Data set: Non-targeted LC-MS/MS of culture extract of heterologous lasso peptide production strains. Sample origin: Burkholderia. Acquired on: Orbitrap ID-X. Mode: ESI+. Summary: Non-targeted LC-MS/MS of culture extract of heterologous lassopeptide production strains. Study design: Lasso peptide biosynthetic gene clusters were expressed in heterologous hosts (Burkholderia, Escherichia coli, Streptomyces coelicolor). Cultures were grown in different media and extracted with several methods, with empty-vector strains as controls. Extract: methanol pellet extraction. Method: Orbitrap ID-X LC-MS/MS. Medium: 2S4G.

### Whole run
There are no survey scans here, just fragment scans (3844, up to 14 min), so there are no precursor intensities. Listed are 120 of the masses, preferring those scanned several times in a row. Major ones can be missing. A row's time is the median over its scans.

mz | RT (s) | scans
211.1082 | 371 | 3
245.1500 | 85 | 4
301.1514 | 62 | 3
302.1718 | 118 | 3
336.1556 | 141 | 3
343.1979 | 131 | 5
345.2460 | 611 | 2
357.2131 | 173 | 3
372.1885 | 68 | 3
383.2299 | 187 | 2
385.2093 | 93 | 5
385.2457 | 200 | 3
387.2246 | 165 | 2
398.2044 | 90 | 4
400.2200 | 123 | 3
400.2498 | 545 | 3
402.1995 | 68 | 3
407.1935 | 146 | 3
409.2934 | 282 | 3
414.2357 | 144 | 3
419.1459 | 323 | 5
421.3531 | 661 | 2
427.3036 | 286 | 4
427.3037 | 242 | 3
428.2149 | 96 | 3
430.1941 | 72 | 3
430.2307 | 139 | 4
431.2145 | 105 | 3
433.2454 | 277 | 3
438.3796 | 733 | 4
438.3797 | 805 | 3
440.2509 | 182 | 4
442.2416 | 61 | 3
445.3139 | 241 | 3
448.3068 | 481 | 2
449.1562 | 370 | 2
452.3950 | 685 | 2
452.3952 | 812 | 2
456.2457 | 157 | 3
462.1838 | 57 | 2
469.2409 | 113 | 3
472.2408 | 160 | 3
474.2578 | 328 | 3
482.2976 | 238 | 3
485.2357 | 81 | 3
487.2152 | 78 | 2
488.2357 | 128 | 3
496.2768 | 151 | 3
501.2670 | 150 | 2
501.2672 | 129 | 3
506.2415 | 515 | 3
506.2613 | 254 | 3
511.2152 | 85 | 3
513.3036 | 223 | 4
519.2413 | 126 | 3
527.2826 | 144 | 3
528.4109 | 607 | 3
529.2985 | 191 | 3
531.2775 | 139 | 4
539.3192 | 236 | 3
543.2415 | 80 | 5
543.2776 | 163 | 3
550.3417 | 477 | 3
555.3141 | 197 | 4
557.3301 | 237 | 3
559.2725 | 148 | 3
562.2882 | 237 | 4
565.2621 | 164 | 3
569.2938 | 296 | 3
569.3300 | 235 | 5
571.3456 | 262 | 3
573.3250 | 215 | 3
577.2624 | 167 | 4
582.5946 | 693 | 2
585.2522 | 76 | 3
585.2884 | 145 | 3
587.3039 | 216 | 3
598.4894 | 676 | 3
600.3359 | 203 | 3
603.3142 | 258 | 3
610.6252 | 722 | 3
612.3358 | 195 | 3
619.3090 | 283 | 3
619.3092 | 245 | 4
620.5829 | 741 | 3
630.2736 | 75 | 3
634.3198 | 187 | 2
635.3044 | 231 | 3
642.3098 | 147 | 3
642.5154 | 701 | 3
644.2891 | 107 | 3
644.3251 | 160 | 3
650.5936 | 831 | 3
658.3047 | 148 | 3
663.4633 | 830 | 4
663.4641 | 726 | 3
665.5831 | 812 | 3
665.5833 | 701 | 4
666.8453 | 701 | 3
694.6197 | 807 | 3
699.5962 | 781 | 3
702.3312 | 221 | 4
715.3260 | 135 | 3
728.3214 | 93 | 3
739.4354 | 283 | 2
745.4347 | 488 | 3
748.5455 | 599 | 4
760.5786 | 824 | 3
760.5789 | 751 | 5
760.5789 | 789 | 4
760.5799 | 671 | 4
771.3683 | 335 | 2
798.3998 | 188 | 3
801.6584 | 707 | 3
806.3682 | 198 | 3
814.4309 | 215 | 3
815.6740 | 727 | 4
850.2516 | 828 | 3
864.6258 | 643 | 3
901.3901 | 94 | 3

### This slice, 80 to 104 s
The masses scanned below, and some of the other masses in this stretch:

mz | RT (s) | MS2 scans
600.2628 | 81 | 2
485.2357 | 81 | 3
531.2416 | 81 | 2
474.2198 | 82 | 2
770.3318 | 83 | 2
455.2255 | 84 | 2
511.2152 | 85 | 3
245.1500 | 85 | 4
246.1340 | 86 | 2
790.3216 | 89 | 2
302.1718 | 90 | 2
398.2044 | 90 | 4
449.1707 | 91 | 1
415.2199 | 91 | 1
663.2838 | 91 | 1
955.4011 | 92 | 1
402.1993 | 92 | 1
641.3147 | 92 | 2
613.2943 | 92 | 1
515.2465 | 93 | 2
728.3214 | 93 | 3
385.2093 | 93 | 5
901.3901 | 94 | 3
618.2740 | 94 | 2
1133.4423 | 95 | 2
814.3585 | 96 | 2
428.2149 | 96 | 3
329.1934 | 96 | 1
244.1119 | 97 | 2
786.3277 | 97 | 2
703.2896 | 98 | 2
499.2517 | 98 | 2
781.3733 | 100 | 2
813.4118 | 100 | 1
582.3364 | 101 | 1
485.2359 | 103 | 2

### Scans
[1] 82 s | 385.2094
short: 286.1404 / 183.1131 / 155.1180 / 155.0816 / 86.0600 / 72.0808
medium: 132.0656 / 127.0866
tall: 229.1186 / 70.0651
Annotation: Fragment formulas: 229.1186 C10H17N2O4+, 127.0866 C6H11N2O+, 70.0651 C4H8N+. Likely formula C17H28N4O6 ([M+H]+, ion C17H29N4O6+). Estimated probability 0.99.
Candidates for C17H28N4O6 [M+H]+, with the chance of each:
0.19 CC(C)C(N)C(=O)NCC(=O)N1CCCC1C(=O)N1CC(O)CC1C(=O)O (in silico)
0.81 something else

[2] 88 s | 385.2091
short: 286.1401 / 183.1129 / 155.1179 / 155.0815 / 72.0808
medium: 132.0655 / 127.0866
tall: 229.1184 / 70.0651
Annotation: Fragment formulas: 229.1184 C10H17N2O4+, 132.0655 C5H10NO3+, 127.0866 C6H11N2O+, 70.0651 C4H8N+. Likely formula C17H28N4O6 ([M+H]+, ion C17H29N4O6+). Estimated probability 0.99.
Candidates for C17H28N4O6 [M+H]+, with the chance of each:
0.19 CC(C)C(N)C(=O)NCC(=O)N1CCCC1C(=O)N1CC(O)CC1C(=O)O (in silico)
0.81 something else

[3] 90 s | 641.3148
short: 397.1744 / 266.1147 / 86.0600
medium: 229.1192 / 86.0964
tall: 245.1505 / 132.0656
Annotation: Small ions: 132.0656 C5H10NO3+, 86.0964 C5H12N+. No confident formula. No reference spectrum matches.

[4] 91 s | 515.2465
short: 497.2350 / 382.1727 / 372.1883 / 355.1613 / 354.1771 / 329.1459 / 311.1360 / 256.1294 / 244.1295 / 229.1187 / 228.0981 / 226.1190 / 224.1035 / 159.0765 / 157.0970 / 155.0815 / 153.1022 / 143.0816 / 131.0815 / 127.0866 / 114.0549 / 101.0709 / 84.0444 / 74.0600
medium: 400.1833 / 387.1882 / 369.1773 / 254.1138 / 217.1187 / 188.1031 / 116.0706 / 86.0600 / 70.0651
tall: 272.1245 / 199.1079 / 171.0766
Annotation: Assigned product ions: 272.1245 C11H18N3O5+, 199.1079 C9H15N2O3+. Likely formula C21H34N6O9 ([M+H]+, ion C21H35N6O9+). Estimated probability 0.95.

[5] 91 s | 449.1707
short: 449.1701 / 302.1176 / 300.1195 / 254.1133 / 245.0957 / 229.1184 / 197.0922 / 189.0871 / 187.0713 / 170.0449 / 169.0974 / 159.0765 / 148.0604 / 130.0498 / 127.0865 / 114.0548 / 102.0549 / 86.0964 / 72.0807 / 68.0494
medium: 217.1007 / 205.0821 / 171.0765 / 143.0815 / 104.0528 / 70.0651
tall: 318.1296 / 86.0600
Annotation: Assigned ions: 318.1296 C12H20N3O7+, 205.0821 C7H13N2O5+, 171.0765 C7H11N2O3+, 143.0815 C6H11N2O2+, 104.0528 C4H10NS+, 86.0600 C4H8NO+. Likely formula C17H28N4O8S ([M+H]+, ion C17H29N4O8S+). Estimated probability 0.82.
Candidates for C17H28N4O8S [M+H]+, with the chance of each:
0.21 CSCCC(N)C(=O)N1CC(O)CC1C(=O)NCC(=O)NC(CCC(=O)O)C(=O)O (in silico)
0.79 something else

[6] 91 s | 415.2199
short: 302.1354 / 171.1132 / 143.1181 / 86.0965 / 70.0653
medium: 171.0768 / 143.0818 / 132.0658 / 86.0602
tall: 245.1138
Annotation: Assigned product ions: 245.1138 C10H17N2O5+, 132.0658 C5H10NO3+, 86.0602 C4H8NO+. The ion is C18H31N4O7+. May be an in-source fragment. Estimated probability 0.95.

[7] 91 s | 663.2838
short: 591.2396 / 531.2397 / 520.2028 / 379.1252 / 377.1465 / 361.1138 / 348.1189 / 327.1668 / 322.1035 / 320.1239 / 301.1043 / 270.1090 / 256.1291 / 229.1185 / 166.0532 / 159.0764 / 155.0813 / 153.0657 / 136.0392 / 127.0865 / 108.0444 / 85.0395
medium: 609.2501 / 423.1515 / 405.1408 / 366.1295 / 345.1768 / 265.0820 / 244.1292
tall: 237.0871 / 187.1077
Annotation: Losses from the precursor: 3 H2O to 609.2501. Small ions: 155.0813 C7H11N2O2+, 127.0865 C6H11N2O+. Candidate ion formulas, none certain: C26H43N6O14+ 0.38. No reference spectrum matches.

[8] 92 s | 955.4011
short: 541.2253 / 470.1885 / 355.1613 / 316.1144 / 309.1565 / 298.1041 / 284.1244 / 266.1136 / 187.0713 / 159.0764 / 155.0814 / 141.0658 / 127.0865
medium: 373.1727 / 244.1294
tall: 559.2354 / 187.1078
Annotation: Small ions: 159.0764 C6H11N2O3+, 155.0814 C7H11N2O2+, 141.0658 C6H9N2O2+, 127.0865 C6H11N2O+. No confident formula. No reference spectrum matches.

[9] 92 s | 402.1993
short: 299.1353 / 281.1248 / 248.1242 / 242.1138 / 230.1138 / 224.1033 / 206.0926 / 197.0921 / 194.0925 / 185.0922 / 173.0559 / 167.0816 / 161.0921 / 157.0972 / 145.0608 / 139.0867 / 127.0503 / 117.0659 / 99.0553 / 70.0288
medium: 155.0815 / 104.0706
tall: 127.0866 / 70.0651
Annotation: Likely formula C16H27N5O7 ([M+H]+, ion C16H28N5O7+). Estimated probability 0.83.

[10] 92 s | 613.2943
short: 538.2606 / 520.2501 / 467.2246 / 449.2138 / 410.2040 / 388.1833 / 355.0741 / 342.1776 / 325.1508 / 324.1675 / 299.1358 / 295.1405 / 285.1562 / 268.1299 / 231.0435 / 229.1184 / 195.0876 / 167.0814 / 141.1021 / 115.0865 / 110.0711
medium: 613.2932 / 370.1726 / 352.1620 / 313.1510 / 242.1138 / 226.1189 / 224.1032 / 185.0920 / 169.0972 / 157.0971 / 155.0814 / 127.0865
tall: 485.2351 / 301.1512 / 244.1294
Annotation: Assigned ions: 485.2351 C20H33N6O8+, 244.1294 C10H18N3O4+, 155.0814 C7H11N2O2+, 127.0865 C6H11N2O+. Likely formula C25H40N8O10 ([M+H]+, ion C25H41N8O10+). Estimated probability 0.84.

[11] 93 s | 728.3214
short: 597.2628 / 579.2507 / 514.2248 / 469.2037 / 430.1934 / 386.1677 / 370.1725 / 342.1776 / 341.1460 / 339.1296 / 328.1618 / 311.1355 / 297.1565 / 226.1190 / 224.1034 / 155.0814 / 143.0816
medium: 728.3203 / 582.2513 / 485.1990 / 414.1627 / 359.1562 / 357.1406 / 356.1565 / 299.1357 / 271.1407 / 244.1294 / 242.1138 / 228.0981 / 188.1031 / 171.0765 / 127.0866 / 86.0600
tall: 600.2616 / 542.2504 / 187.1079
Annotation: Small ions: 171.0765 C7H11N2O3+, 155.0814 C7H11N2O2+, 143.0816 C6H11N2O2+, 127.0866 C6H11N2O+, 86.0600 C4H8NO+. Candidate ion formulas, none certain: C28H50N5O17+ 0.26. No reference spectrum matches.

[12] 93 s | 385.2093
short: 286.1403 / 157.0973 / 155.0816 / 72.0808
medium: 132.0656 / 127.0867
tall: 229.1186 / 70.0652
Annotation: Likely formula C17H28N4O6 ([M+H]+, ion C17H29N4O6+). Estimated probability 0.99.
Candidates for C17H28N4O6 [M+H]+, with the chance of each:
0.19 CC(C)C(N)C(=O)NCC(=O)N1CCCC1C(=O)N1CC(O)CC1C(=O)O (in silico)
0.81 something else

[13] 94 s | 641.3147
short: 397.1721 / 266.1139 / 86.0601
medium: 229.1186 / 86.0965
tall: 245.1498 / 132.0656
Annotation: Small ions: 132.0656 C5H10NO3+, 86.0965 C5H12N+. Candidate ion formulas, none certain: C27H49N2O15+ 0.08. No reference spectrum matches.

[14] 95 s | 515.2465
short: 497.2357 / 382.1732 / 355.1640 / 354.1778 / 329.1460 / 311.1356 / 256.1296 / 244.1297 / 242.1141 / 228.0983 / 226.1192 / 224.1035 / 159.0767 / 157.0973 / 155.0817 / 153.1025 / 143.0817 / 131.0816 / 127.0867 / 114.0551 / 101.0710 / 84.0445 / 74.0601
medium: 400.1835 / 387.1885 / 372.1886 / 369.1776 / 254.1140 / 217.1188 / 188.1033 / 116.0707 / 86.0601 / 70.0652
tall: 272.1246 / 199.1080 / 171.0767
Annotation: Assigned product ions: 369.1776 C16H25N4O6+, 272.1246 C11H18N3O5+, 199.1080 C9H15N2O3+, 171.0767 C7H11N2O3+. Likely formula C21H34N6O9 ([M+H]+, ion C21H35N6O9+). Estimated probability 0.95.

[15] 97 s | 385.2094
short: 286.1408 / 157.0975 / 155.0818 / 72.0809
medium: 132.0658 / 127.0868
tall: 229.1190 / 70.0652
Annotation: Assigned ions: 229.1190 C10H17N2O4+, 70.0652 C4H8N+. Likely formula C17H28N4O6 ([M+H]+, ion C17H29N4O6+). Estimated probability 0.99.
Candidates for C17H28N4O6 [M+H]+, with the chance of each:
0.19 CC(C)C(N)C(=O)NCC(=O)N1CCCC1C(=O)N1CC(O)CC1C(=O)O (in silico)
0.81 something else

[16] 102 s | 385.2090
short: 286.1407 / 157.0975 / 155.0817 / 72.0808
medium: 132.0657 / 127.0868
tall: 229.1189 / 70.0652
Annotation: Assigned ions: 229.1189 C10H17N2O4+, 132.0657 C5H10NO3+, 127.0868 C6H11N2O+, 70.0652 C4H8N+. Likely formula C17H28N4O6 ([M+H]+, ion C17H29N4O6+). Estimated probability 0.99.
Candidates for C17H28N4O6 [M+H]+, with the chance of each:
0.19 CC(C)C(N)C(=O)NCC(=O)N1CCCC1C(=O)N1CC(O)CC1C(=O)O (in silico)
0.81 something else

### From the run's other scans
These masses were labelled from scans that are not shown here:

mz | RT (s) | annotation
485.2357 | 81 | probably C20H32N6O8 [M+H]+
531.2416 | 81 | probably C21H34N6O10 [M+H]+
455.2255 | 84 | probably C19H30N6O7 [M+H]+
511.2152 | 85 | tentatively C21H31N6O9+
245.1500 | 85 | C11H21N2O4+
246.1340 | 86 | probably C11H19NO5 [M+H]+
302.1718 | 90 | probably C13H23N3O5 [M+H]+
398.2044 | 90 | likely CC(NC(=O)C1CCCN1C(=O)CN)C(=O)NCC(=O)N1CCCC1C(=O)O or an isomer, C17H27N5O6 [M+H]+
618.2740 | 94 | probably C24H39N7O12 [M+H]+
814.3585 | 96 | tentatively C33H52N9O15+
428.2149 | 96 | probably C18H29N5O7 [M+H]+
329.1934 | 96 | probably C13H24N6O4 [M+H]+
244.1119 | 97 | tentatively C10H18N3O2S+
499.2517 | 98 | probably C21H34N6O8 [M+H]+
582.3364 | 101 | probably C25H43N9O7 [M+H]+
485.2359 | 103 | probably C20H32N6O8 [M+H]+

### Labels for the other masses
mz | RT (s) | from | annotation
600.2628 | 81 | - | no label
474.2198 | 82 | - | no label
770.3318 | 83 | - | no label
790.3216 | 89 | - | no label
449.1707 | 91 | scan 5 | probably C17H28N4O8S [M+H]+
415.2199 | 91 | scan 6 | C18H31N4O7+
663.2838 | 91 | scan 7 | no label
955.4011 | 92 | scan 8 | no label
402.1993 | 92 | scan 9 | probably C16H27N5O7 [M+H]+
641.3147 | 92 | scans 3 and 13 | no label
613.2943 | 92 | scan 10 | probably C25H40N8O10 [M+H]+
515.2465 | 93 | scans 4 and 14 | probably C21H34N6O9 [M+H]+
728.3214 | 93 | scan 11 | no label
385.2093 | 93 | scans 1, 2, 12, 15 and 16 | probably C17H28N4O6 [M+H]+
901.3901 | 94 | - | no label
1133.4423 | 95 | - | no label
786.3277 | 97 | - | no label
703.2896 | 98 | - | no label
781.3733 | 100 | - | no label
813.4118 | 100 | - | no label